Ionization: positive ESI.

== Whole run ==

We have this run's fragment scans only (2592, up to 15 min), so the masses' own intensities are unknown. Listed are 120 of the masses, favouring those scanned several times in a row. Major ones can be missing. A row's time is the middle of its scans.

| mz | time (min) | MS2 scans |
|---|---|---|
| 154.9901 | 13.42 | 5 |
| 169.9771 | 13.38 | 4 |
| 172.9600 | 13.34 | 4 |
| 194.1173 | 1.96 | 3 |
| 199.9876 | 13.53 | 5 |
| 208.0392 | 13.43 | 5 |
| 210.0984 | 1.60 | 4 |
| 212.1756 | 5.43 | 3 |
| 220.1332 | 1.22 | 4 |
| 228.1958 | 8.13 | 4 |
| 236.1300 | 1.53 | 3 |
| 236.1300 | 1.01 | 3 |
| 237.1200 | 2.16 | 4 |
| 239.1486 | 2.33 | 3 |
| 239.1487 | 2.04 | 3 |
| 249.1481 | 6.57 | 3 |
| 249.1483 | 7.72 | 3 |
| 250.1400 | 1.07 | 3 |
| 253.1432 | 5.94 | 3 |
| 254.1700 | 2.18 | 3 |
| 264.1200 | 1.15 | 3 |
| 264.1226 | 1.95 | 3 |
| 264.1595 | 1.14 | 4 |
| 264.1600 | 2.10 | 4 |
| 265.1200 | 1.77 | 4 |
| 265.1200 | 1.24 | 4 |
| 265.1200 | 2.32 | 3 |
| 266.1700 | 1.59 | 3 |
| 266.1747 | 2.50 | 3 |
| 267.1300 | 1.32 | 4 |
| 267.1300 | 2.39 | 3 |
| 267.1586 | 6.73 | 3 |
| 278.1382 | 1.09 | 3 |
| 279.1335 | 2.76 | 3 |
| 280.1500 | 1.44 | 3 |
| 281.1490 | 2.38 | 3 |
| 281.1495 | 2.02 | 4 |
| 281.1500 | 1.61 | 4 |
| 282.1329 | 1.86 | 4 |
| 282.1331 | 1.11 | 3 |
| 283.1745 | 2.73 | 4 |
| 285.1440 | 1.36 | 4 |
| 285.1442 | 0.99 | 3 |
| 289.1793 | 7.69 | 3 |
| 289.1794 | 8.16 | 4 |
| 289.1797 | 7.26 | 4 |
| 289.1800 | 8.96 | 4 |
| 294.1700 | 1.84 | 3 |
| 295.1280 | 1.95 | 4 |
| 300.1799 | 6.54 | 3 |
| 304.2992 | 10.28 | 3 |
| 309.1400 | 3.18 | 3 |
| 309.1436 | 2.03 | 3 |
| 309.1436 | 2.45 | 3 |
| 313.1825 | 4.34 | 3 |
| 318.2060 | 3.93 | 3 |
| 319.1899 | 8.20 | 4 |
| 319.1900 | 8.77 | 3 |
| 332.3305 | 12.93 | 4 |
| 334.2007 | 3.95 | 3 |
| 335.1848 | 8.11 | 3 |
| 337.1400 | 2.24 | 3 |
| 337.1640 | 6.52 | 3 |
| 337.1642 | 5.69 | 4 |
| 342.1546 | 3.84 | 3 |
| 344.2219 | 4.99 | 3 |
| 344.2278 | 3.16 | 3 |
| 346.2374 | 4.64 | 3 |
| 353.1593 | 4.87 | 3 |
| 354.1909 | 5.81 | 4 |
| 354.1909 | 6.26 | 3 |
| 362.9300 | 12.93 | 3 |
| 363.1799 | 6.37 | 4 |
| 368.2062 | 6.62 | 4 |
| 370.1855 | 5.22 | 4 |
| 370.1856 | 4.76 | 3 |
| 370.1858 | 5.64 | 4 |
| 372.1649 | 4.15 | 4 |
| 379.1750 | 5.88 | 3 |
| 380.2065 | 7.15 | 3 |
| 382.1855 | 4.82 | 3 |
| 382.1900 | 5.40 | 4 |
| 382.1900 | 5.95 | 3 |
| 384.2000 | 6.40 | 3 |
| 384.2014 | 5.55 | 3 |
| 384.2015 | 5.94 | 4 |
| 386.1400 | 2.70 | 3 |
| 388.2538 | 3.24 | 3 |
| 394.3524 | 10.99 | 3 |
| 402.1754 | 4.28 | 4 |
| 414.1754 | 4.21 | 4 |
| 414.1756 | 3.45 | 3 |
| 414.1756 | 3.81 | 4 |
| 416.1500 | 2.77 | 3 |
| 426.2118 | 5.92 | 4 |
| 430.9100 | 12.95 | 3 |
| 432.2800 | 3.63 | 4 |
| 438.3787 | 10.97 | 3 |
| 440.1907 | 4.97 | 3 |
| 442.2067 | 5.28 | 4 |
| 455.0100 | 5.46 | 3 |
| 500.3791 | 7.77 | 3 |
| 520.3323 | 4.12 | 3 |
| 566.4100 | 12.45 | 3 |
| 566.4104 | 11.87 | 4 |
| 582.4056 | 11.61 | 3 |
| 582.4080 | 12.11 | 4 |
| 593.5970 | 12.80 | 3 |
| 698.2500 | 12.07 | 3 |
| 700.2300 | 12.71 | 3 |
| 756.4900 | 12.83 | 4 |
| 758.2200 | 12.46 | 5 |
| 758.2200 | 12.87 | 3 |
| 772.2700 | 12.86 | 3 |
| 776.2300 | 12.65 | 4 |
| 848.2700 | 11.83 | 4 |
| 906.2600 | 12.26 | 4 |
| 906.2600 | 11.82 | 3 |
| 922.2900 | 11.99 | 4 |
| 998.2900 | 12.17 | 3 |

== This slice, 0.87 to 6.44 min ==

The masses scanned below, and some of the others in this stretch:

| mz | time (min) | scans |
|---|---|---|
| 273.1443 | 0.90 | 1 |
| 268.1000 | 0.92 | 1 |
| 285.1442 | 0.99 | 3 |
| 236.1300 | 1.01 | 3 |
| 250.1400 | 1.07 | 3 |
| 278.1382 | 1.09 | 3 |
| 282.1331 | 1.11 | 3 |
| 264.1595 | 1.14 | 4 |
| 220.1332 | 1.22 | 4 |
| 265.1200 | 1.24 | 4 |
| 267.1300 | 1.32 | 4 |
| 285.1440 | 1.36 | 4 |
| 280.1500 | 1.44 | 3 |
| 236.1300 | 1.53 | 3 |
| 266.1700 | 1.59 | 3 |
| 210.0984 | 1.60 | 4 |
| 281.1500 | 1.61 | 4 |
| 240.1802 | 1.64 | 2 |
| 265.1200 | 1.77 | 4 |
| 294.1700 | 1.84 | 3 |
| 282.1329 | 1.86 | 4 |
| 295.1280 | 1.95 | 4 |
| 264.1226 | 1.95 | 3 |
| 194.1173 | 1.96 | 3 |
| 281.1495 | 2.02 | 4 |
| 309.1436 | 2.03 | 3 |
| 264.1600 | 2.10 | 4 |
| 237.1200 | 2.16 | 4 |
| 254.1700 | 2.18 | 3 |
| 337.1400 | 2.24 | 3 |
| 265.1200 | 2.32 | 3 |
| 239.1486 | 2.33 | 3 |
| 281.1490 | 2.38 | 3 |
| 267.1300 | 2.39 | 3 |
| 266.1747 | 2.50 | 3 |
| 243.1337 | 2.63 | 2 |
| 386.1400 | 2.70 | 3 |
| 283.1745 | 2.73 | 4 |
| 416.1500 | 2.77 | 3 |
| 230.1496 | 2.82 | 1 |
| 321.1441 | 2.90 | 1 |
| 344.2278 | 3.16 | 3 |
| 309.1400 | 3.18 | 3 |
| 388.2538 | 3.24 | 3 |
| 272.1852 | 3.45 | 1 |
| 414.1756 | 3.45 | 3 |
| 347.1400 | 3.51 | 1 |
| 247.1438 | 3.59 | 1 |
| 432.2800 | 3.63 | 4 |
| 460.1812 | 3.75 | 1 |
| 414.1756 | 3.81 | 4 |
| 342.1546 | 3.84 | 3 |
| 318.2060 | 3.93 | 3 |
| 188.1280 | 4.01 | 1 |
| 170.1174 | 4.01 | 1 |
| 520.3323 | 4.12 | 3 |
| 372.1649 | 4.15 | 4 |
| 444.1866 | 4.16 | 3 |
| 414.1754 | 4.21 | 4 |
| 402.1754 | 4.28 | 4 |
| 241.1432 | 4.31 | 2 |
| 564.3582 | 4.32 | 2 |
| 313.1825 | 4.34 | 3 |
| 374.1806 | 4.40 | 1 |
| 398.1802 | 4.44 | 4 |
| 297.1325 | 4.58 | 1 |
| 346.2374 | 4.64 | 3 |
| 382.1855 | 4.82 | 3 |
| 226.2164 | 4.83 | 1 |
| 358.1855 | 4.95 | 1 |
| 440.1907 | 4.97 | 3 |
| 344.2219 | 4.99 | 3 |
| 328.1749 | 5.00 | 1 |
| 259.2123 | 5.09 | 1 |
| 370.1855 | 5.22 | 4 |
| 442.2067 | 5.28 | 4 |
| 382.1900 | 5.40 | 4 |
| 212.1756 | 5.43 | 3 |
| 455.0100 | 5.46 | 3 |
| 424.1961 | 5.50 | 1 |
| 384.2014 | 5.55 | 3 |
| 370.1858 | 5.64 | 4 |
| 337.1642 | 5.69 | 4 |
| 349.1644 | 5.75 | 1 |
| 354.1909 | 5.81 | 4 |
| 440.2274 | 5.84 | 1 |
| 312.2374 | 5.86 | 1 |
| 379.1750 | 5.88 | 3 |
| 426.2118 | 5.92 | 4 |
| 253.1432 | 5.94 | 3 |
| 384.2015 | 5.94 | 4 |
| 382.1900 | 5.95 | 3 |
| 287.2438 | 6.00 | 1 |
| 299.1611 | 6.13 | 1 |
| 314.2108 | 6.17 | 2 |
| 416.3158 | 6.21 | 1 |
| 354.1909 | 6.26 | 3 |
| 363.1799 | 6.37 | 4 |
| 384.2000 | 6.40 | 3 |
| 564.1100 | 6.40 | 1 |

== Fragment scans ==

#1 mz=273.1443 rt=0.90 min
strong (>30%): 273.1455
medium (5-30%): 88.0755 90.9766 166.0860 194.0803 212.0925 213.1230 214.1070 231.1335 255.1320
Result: The ion is C12H21N2O5+. Confidence 0.99.
Peaks:
273.1455 C12H21N2O5+ precursor
231.1335 C10H19N2O4+ loss of C2H2O
214.1070 C10H16NO4+ loss of C2H5NO
213.1230 C10H17N2O3+ loss of C2H4O2
194.0803 C10H12NO3+
166.0860 C9H12NO2+ loss of C3H9NO3
88.0755 C4H10NO+ loss of C8H11NO4

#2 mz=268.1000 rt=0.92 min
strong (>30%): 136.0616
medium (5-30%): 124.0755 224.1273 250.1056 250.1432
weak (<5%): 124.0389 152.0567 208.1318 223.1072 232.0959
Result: Fragments with one fitting formula: 124.0755 C7H10NO+. Formula: undetermined. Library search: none.

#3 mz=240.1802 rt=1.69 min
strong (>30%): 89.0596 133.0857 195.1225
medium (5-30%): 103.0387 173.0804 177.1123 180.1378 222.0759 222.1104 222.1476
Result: Ion C10H26NO5+, likely [M+NH4]+ of C10H22O5; structure open. Confidence 0.90.
Peaks:
195.1225 C8H19O5+ loss of C2H7N
177.1123 C8H17O4+
103.0387 C4H7O3+
89.0596 C4H9O2+
Candidates for C10H22O5 [M+NH4]+, with the chance of each:
3,6,9,12-Tetraoxatetradecan-1-ol, CCOCCOCCOCCOCCO 43%
other 57%

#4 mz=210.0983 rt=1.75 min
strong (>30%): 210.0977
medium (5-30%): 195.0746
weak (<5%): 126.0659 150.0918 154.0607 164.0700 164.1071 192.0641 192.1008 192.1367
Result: Ion C8H12N5O2+, likely [M+H]+ of C8H11N5O2; structure open. Confidence 0.97. Class: Imidazopyrimidines.
Peaks:
210.0977 C8H12N5O2+ precursor
195.0746 C7H9N5O2+•
192.0641 C8H8N4O2+•
154.0607 C6H8N3O2+ loss of C2H4N2
126.0659 C5H8N3O+ loss of C3H4N2O
Candidates for C8H11N5O2 [M+H]+, with the chance of each:
8-hydroxy-6-imino-1,3,9-trimethylpurin-2-one, Cn1c(=N)c2nc(O)n(C)c2n(C)c1=O 8%
2-amino-6-methoxy-7,9-dimethylpurin-8-one, COc1nc(N)nc2c1n(C)c(=O)n2C 6%
8-Aminocaffeine, Cn1c(=O)c2c(nc(N)n2C)n(C)c1=O 4%
Cn1c(=O)c2c(nc(O)n2C)n(C)c1=N (in silico) 3%
other 79%

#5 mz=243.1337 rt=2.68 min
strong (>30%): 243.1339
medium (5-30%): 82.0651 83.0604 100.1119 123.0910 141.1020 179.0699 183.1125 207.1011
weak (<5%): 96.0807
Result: Best ion formula, uncertain: C11H19N2O4+. Confidence 0.84.
Peaks:
243.1339 C11H19N2O4+ precursor
183.1125 C9H15N2O2+ loss of C2H4O2
179.0699 C10H11O3+
141.1020 C7H13N2O+ loss of C4H6O3
123.0910 C7H11N2+ loss of C4H8O4
100.1119 C6H14N+ loss of C5H5NO4
96.0807 C6H10N+ loss of C5H9NO4
83.0604 C4H7N2+ loss of C7H12O4
82.0651 C5H8N+ loss of C6H11NO4

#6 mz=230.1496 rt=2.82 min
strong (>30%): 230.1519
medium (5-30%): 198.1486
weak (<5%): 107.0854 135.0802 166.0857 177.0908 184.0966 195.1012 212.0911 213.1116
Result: Fragments with one fitting formula: 135.0802 C9H11O+, 107.0854 C8H11+. Formula: undetermined. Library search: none.

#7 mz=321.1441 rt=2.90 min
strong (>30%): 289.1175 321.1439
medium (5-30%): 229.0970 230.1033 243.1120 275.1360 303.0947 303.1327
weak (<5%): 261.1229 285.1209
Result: The ion is C16H21N2O5+. Confidence 1.00.
Peaks:
321.1439 C16H21N2O5+ precursor
303.1327 C16H19N2O4+ loss of H2O
289.1175 C15H17N2O4+ loss of CH4O
261.1229 C14H17N2O3+ loss of C2H4O2
243.1120 C14H15N2O2+ loss of C2H6O3
229.0970 C13H13N2O2+ loss of C3H8O3

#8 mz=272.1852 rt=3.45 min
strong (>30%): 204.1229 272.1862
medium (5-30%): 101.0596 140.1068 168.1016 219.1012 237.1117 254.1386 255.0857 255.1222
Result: The ion is C14H26NO4+. Confidence 0.91.
Peaks:
272.1862 C14H26NO4+ precursor
204.1229 C9H18NO4+ loss of C5H8
168.1016 C9H14NO2+ loss of C5H12O2
140.1068 C8H14NO+ loss of C6H12O3
101.0596 C5H9O2+ loss of C9H17NO2

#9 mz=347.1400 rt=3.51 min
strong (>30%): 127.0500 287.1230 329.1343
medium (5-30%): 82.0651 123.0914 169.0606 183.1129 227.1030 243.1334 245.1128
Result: Fragments with one fitting formula: 169.0606 C7H9N2O3+, 127.0500 C5H7N2O2+, 123.0914 C7H11N2+, 82.0651 C5H8N+. Formula: undetermined. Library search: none.

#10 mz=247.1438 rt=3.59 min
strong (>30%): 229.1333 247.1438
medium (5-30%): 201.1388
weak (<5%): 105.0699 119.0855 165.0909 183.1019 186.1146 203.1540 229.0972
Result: The ion is C14H19N2O2+. Confidence 1.00.
Peaks:
247.1438 C14H19N2O2+ precursor
229.1333 C14H17N2O+ loss of H2O
203.1540 C13H19N2+ loss of CO2
201.1388 C13H17N2+ loss of CH2O2

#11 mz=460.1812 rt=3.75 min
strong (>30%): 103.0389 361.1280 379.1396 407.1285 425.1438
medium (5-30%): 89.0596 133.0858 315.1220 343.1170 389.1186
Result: Ion C20H30NO11+, likely [M+NH4]+ of C20H26O11; structure open. Confidence 0.90.
Peaks:
425.1438 C20H25O10+ loss of H2O + NH3
361.1280 C19H21O7+
343.1170 C19H19O6+
315.1220 C18H19O5+
133.0858 C6H13O3+
103.0389 C4H7O3+
89.0596 C4H9O2+

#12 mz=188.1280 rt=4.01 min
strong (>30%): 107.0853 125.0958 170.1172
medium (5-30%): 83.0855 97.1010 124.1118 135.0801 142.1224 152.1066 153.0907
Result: Tentatively 9-amino-9-oxononanoic acid, NC(=O)CCCCCCCC(=O)O (C9H17NO3, [M+H]+). Confidence 0.53.
Peaks:
170.1172 C9H16NO2+ loss of H2O
153.0907 C9H13O2+ loss of H2O + NH3
152.1066 C9H14NO+ loss of 2 H2O
142.1224 C8H16NO+ loss of CH2O2
135.0801 C9H11O+ loss of 2 H2O + NH3
125.0958 C8H13O+ loss of CH5NO2
124.1118 C8H14N+ loss of CH2O2 + H2O
107.0853 C8H11+
97.1010 C7H13+ loss of C2H5NO3
83.0855 C6H11+ loss of C3H7NO3
Candidates for C9H17NO3 [M+H]+, with the chance of each:
9-amino-9-oxononanoic acid, NC(=O)CCCCCCCC(=O)O 53%
8-amino-7-oxononanoic acid, CC(N)C(=O)CCCCCC(=O)O 7%
8-amino-2-methyl-8-oxooctanoic acid, CC(CCCCCC(N)=O)C(=O)O 5%
other 35%

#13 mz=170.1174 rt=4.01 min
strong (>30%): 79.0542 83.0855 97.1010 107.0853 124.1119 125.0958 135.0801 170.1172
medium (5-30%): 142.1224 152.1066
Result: Comes out with scan 12, and the two masses fit one molecule, C9H17NO3, as [M+H]+ there and [M+H-H2O]+ here. So this ion is probably C9H16NO2+.
Peaks:
170.1172 C9H16NO2+ precursor
152.1066 C9H14NO+ loss of H2O
142.1224 C8H16NO+ loss of CO
135.0801 C9H11O+ loss of H2O + NH3
125.0958 C8H13O+ loss of CH3NO
124.1119 C8H14N+ loss of CH2O2
107.0853 C8H11+ loss of CH5NO2
97.1010 C7H13+ loss of C2H3NO2
83.0855 C6H11+ loss of C3H5NO2
79.0542 C6H7+ loss of C3H9NO2

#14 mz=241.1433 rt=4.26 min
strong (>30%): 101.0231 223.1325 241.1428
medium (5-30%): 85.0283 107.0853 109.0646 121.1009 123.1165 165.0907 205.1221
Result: Ion C13H21O4+, likely [M+H]+ of C13H20O4; structure open. Confidence 0.95.
Peaks:
241.1428 C13H21O4+ precursor
223.1325 C13H19O3+ loss of H2O
205.1221 C13H17O2+ loss of 2 H2O
165.0907 C10H13O2+ loss of C3H8O2
123.1165 C9H15+ loss of C4H6O4
121.1009 C9H13+ loss of C4H8O4
109.0646 C7H9O+ loss of C6H12O3
107.0853 C8H11+ loss of C5H10O4
101.0231 C4H5O3+ loss of C9H16O
85.0283 C4H5O2+ loss of C9H16O2

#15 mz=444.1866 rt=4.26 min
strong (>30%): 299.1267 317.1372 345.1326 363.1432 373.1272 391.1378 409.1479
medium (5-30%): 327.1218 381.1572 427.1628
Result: Ion C20H30NO10+, likely [M+NH4]+ of C20H26O10; structure open. Confidence 0.98.
Peaks:
409.1479 C20H25O9+ loss of H2O + NH3
391.1378 C20H23O8+ loss of 2 H2O + NH3
373.1272 C20H21O7+
363.1432 C19H23O7+
345.1326 C19H21O6+
327.1218 C19H19O5+
317.1372 C18H21O5+
299.1267 C18H19O4+

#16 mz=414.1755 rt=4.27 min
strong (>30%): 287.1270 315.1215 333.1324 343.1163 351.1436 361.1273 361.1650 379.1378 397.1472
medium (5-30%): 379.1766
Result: Ion C19H28NO9+, likely [M+NH4]+ of C19H24O9; structure open. Confidence 0.97.
Peaks:
379.1378 C19H23O8+ loss of H2O + NH3
361.1273 C19H21O7+ loss of 2 H2O + NH3
351.1436 C18H23O7+ loss of CH5NO2
343.1163 C19H19O6+
333.1324 C18H21O6+
315.1215 C18H19O5+
287.1270 C17H19O4+

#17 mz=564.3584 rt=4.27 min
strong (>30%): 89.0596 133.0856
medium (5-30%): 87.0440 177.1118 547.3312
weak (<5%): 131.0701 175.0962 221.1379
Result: C24H50O13, seen as [M+NH4]+. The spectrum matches dodecaethylene glycol, C(COCCOCCOCCOCCOCCOCCOCCOCCOCCOCCO)OCCO (MSI level 2).
Peaks:
547.3312 C24H51O13+ loss of NH3
221.1379 C10H21O5+
177.1118 C8H17O4+
175.0962 C8H15O4+
133.0856 C6H13O3+
131.0701 C6H11O3+
89.0596 C4H9O2+
87.0440 C4H7O2+

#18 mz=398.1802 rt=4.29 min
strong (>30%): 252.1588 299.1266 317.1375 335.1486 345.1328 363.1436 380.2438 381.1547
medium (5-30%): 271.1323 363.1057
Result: The ion is C19H28NO8+. Confidence 1.00.
Peaks:
381.1547 C19H25O8+ loss of NH3
363.1436 C19H23O7+ loss of H2O + NH3
345.1328 C19H21O6+ loss of 2 H2O + NH3
335.1486 C18H23O6+ loss of CH5NO2
317.1375 C18H21O5+
299.1266 C18H19O4+
271.1323 C17H19O3+
252.1588 C14H22NO3+ loss of C5H6O5

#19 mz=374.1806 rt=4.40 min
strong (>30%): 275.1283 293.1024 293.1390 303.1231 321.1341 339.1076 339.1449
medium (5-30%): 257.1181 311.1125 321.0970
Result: Ion C17H28NO8+, likely [M+NH4]+ of C17H24O8; structure open. Confidence 0.96.
Peaks:
311.1125 C15H19O7+
303.1231 C17H19O5+
293.1024 C15H17O6+
275.1283 C16H19O4+

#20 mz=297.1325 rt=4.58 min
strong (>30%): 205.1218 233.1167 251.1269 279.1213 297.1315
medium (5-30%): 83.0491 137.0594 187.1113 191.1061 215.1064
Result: Level 3: related to the [M+H]+ ion of a known compound, CC1C(=O)OC2C1CCC1(C)C(=O)C(=O)C(O)C(C)C21, with +O (+15.9949 Da). Formula C15H20O6, [M+H]+. The link is tentative.
Peaks:
297.1315 C15H21O6+ precursor
279.1213 C15H19O5+ loss of H2O
251.1269 C14H19O4+ loss of CH2O2
233.1167 C14H17O3+ loss of CH2O2 + H2O
215.1064 C14H15O2+
205.1218 C13H17O2+ loss of C2H4O4
191.1061 C12H15O2+ loss of C3H6O4
187.1113 C13H15O+ loss of C2H6O5
83.0491 C5H7O+

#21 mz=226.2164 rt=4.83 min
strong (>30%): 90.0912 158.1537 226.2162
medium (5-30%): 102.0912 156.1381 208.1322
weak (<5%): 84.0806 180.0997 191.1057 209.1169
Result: The ion is C14H28NO+. Confidence 0.93.
Peaks:
226.2162 C14H28NO+ precursor
158.1537 C9H20NO+ loss of C5H8
156.1381 C9H18NO+ loss of C5H10
102.0912 C5H12NO+ loss of C9H16
90.0912 C4H12NO+ loss of C10H16
84.0806 C5H10N+ loss of C9H18O

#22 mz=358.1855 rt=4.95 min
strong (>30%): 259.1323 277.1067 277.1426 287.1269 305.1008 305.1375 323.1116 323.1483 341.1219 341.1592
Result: Ion C17H28NO7+, likely [M+NH4]+ of C17H24O7; structure open. Confidence 0.95.
Peaks:
341.1592 C17H25O7+ loss of NH3
323.1483 C17H23O6+ loss of H2O + NH3
305.1375 C17H21O5+ loss of 2 H2O + NH3
287.1269 C17H19O4+
277.1426 C16H21O4+
277.1067 C15H17O5+
259.1323 C16H19O3+
Candidates for C17H24O7 [M+NH4]+, with the chance of each:
COC(=O)CC1C(=O)OC2OC3(C)CCC4C(C)CCC1C24OO3 14%
other 86%

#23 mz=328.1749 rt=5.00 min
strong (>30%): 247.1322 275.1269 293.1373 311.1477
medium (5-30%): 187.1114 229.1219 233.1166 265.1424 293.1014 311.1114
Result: Ion C16H26NO6+, likely [M+NH4]+ of C16H22O6; structure open. Confidence 0.99.
Peaks:
311.1477 C16H23O6+ loss of NH3
293.1373 C16H21O5+ loss of H2O + NH3
275.1269 C16H19O4+ loss of 2 H2O + NH3
265.1424 C15H21O4+ loss of CH5NO2
247.1322 C15H19O3+
233.1166 C14H17O3+
229.1219 C15H17O2+
187.1114 C13H15O+

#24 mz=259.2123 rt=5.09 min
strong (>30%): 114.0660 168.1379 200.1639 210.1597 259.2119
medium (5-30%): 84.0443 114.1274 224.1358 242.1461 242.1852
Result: Best ion formula, uncertain: C12H27N4O2+. Confidence 0.75.
Peaks:
259.2119 C12H27N4O2+ precursor
242.1852 C12H24N3O2+ loss of NH3
210.1597 C11H20N3O+
200.1639 C11H22NO2+ loss of CH5N3
168.1379 C10H18NO+ loss of C2H9N3O
114.1274 C7H16N+ loss of C5H11N3O2
114.0660 C4H8N3O+ loss of C8H19NO
84.0443 C4H6NO+ loss of C8H21N3O

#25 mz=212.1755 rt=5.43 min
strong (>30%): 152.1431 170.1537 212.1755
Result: Ion C11H22N3O+, likely [M+H]+ of C11H21N3O; structure open. Confidence 0.82.
Peaks:
212.1755 C11H22N3O+ precursor
170.1537 C10H20NO+ loss of CH2N2
152.1431 C10H18N+ loss of CH4N2O

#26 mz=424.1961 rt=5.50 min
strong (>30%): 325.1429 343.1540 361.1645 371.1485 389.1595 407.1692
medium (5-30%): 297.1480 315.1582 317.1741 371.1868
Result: Ion C21H30NO8+, likely [M+NH4]+ of C21H26O8; structure open. Confidence 0.91.
Peaks:
407.1692 C21H27O8+ loss of NH3
389.1595 C21H25O7+ loss of H2O + NH3
371.1485 C21H23O6+ loss of 2 H2O + NH3
361.1645 C20H25O6+ loss of CH5NO2
343.1540 C20H23O5+
325.1429 C20H21O4+
317.1741 C19H25O4+ loss of C2H5NO4
315.1582 C19H23O4+ loss of C2H7NO4
297.1480 C19H21O3+

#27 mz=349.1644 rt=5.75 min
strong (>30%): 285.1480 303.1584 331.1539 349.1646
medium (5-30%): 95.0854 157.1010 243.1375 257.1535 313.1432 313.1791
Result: The ion is C19H25O6+. Confidence 1.00.
Peaks:
349.1646 C19H25O6+ precursor
331.1539 C19H23O5+ loss of H2O
313.1432 C19H21O4+ loss of 2 H2O
303.1584 C18H23O4+ loss of CH2O2
285.1480 C18H21O3+ loss of CH2O2 + H2O
257.1535 C17H21O2+ loss of C2H4O4
243.1375 C16H19O2+ loss of C3H6O4
157.1010 C12H13+ loss of C7H12O6
95.0854 C7H11+

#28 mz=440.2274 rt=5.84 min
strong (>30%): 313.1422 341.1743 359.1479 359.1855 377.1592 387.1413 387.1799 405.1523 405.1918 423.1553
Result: Ion C22H34NO8+, likely [M+NH4]+ of C22H30O8; structure open. Confidence 0.90.
Peaks:
387.1799 C22H27O6+ loss of 2 H2O + NH3
377.1592 C20H25O7+
359.1855 C21H27O5+
359.1479 C20H23O6+
341.1743 C21H25O4+
313.1422 C19H21O4+

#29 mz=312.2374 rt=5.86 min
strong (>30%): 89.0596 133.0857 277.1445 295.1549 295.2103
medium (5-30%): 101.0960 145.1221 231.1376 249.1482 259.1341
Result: Ion C14H34NO6+, likely [M+NH4]+ of C14H30O6; structure open. Confidence 0.96.
Peaks:
295.2103 C14H31O6+ loss of NH3
145.1221 C8H17O2+
133.0857 C6H13O3+
101.0960 C6H13O+
89.0596 C4H9O2+
Candidates for C14H30O6 [M+NH4]+, with the chance of each:
2-[2-[2-[2-(2-butoxyethoxy)ethoxy]ethoxy]ethoxy]ethanol, CCCCOCCOCCOCCOCCOCCO 39%
other 61%

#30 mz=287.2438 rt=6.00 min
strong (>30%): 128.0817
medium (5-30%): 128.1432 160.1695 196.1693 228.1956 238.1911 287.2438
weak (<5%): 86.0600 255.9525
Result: Ion C14H31N4O2+, likely [M+H]+ of C14H30N4O2; structure open. Confidence 0.94.
Peaks:
287.2438 C14H31N4O2+ precursor
238.1911 C13H24N3O+
228.1956 C13H26NO2+ loss of CH5N3
196.1693 C12H22NO+ loss of C2H9N3O
160.1695 C9H22NO+ loss of C5H9N3O
128.1432 C8H18N+ loss of C6H13N3O2
128.0817 C5H10N3O+ loss of C9H21NO

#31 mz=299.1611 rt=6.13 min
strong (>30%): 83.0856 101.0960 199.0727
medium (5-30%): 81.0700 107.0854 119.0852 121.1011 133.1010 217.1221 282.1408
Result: Tentatively Bis(2-butoxyethyl) hydrogen phosphate, CCCCOCCOP(=O)(O)OCCOCCCC (C12H27O6P, [M+H]+). Confidence 0.59.
Peaks:
199.0727 C6H16O5P+ loss of C6H12O
133.1010 C10H13+
121.1011 C9H13+
119.0852 C9H11+
107.0854 C8H11+
101.0960 C6H13O+ loss of C6H15O5P
83.0856 C6H11+
81.0700 C6H9+
Candidates for C12H27O6P [M+H]+, with the chance of each:
Bis(2-butoxyethyl) hydrogen phosphate, CCCCOCCOP(=O)(O)OCCOCCCC 59%
other 41%

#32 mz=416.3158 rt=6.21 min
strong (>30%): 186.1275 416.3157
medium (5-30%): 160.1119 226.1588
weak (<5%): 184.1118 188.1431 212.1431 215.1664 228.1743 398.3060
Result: The ion is C26H42NO3+. Confidence 0.99.
Peaks:
416.3157 C26H42NO3+ precursor
398.3060 C26H40NO2+ loss of H2O
228.1743 C16H22N+ loss of C10H20O3
226.1588 C16H20N+ loss of C10H22O3
212.1431 C15H18N+
188.1431 C13H18N+
186.1275 C13H16N+
184.1118 C13H14N+
160.1119 C11H14N+

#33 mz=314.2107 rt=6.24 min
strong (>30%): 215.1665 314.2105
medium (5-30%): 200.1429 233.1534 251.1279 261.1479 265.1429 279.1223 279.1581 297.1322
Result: The ion is C20H28NO2+. Confidence 0.94.
Peaks:
314.2105 C20H28NO2+ precursor
233.1534 C15H21O2+ loss of C5H7N
215.1665 C15H21N+•
200.1429 C14H18N+ loss of C6H10O2

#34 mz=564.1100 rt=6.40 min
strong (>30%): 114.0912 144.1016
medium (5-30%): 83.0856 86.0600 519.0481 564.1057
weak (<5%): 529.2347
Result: Fragments with one fitting formula: 144.1016 C7H14NO2+, 114.0912 C6H12NO+, 86.0600 C4H8NO+, 83.0856 C6H11+. Formula: undetermined. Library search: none.

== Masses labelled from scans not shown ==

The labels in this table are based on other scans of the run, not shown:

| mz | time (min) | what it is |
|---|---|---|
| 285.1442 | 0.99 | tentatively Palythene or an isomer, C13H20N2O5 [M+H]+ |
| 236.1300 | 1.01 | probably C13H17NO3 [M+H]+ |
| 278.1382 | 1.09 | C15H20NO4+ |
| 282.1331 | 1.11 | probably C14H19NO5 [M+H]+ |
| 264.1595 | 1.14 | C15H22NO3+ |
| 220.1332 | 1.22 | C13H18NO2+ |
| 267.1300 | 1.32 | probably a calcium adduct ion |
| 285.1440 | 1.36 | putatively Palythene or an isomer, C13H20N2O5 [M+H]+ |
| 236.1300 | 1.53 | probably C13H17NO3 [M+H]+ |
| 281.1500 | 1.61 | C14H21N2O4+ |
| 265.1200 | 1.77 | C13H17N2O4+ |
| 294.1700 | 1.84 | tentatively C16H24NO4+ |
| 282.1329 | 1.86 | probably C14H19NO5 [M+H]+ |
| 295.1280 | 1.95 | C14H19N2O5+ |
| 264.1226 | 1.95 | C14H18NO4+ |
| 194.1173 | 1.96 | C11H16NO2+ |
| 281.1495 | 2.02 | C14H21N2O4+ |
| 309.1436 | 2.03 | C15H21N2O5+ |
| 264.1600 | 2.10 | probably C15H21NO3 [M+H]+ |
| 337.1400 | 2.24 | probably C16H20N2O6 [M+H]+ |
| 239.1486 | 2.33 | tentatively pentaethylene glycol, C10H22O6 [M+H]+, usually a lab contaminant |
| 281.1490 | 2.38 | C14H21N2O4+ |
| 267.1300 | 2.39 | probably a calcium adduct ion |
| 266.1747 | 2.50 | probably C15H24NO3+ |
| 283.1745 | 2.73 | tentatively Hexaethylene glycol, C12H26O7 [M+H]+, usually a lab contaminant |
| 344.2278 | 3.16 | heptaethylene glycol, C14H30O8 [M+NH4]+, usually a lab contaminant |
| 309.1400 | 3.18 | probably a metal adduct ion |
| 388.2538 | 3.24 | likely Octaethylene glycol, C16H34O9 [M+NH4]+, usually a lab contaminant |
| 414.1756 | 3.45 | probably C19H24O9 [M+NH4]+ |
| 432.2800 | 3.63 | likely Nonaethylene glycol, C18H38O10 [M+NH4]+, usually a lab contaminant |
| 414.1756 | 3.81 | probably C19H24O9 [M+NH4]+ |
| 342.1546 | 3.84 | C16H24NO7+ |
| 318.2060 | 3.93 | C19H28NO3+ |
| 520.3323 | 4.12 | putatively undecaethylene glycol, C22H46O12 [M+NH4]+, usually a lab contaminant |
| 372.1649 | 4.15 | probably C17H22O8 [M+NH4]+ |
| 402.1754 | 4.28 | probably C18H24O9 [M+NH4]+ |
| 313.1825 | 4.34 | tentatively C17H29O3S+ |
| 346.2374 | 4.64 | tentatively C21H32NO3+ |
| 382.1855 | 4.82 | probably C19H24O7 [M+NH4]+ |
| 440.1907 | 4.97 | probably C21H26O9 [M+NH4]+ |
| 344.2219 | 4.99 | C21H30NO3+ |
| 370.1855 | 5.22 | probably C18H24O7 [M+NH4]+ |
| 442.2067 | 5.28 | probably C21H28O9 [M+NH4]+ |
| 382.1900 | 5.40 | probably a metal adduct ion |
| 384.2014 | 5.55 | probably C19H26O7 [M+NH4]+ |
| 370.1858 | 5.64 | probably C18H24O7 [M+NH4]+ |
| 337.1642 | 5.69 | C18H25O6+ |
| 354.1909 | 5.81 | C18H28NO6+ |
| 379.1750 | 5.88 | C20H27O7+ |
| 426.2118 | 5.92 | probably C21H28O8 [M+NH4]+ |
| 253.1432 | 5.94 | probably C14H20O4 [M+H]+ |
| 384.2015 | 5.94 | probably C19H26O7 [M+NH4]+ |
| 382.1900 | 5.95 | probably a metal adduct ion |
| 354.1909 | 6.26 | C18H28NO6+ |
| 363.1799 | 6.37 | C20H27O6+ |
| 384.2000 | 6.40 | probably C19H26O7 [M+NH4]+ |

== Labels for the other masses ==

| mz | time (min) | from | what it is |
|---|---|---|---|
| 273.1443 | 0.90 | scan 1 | C12H21N2O5+ |
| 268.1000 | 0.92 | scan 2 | not assigned |
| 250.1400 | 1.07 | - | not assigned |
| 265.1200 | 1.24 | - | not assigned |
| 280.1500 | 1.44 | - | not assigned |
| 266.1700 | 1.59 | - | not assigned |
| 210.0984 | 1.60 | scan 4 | probably C8H11N5O2 [M+H]+ |
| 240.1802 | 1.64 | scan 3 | probably C10H22O5 [M+NH4]+ |
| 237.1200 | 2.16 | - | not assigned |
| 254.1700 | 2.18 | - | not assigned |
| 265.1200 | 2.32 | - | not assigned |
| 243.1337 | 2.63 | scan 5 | tentatively C11H19N2O4+ |
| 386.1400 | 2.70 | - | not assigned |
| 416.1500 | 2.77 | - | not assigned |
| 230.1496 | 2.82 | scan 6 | not assigned |
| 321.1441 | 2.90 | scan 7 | C16H21N2O5+ |
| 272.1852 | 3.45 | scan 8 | C14H26NO4+ |
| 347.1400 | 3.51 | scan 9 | not assigned |
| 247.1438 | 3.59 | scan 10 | C14H19N2O2+ |
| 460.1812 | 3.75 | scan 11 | probably C20H26O11 [M+NH4]+ |
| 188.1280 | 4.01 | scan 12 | tentatively 9-amino-9-oxononanoic acid, C9H17NO3 [M+H]+ |
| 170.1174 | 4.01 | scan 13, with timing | probably [M+H-H2O]+ of the molecule that gives 188.1280 (tentatively 9-amino-9-oxononanoic acid) |
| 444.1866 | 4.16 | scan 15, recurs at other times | probably C20H26O10 [M+NH4]+ (perhaps background, or a peak's tail) |
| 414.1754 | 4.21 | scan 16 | probably C19H24O9 [M+NH4]+ |
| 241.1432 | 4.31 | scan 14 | probably C13H20O4 [M+H]+ |
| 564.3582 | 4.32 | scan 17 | putatively dodecaethylene glycol, C24H50O13 [M+NH4]+, usually a lab contaminant |
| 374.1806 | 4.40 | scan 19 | probably C17H24O8 [M+NH4]+ |
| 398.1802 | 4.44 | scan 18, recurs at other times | C19H28NO8+ (perhaps background, or a peak's tail) |
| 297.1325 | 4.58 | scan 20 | probably C15H20O6 [M+H]+ |
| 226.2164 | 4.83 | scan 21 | C14H28NO+ |
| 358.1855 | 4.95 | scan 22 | probably C17H24O7 [M+NH4]+ |
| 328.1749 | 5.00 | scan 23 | probably C16H22O6 [M+NH4]+ |
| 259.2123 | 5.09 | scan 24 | tentatively C12H27N4O2+ |
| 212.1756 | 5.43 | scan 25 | probably C11H21N3O [M+H]+ |
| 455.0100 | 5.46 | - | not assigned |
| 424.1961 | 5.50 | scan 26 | probably C21H26O8 [M+NH4]+ |
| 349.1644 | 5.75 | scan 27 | C19H25O6+ |
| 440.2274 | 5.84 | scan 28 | probably C22H30O8 [M+NH4]+ |
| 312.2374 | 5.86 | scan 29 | probably C14H30O6 [M+NH4]+ |
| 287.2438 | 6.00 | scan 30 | probably C14H30N4O2 [M+H]+ |
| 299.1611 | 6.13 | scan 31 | tentatively Bis(2-butoxyethyl) hydrogen phosphate, C12H27O6P [M+H]+, usually a lab contaminant |
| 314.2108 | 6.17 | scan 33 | C20H28NO2+ |
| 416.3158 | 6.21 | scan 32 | C26H42NO3+ |
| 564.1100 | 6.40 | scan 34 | not assigned |

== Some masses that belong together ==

- At 4.01 min, 2 masses probably come from one molecule, tentatively 9-amino-9-oxononanoic acid (C9H17NO3): 188.1280 [M+H]+ and 170.1174 [M+H-H2O]+.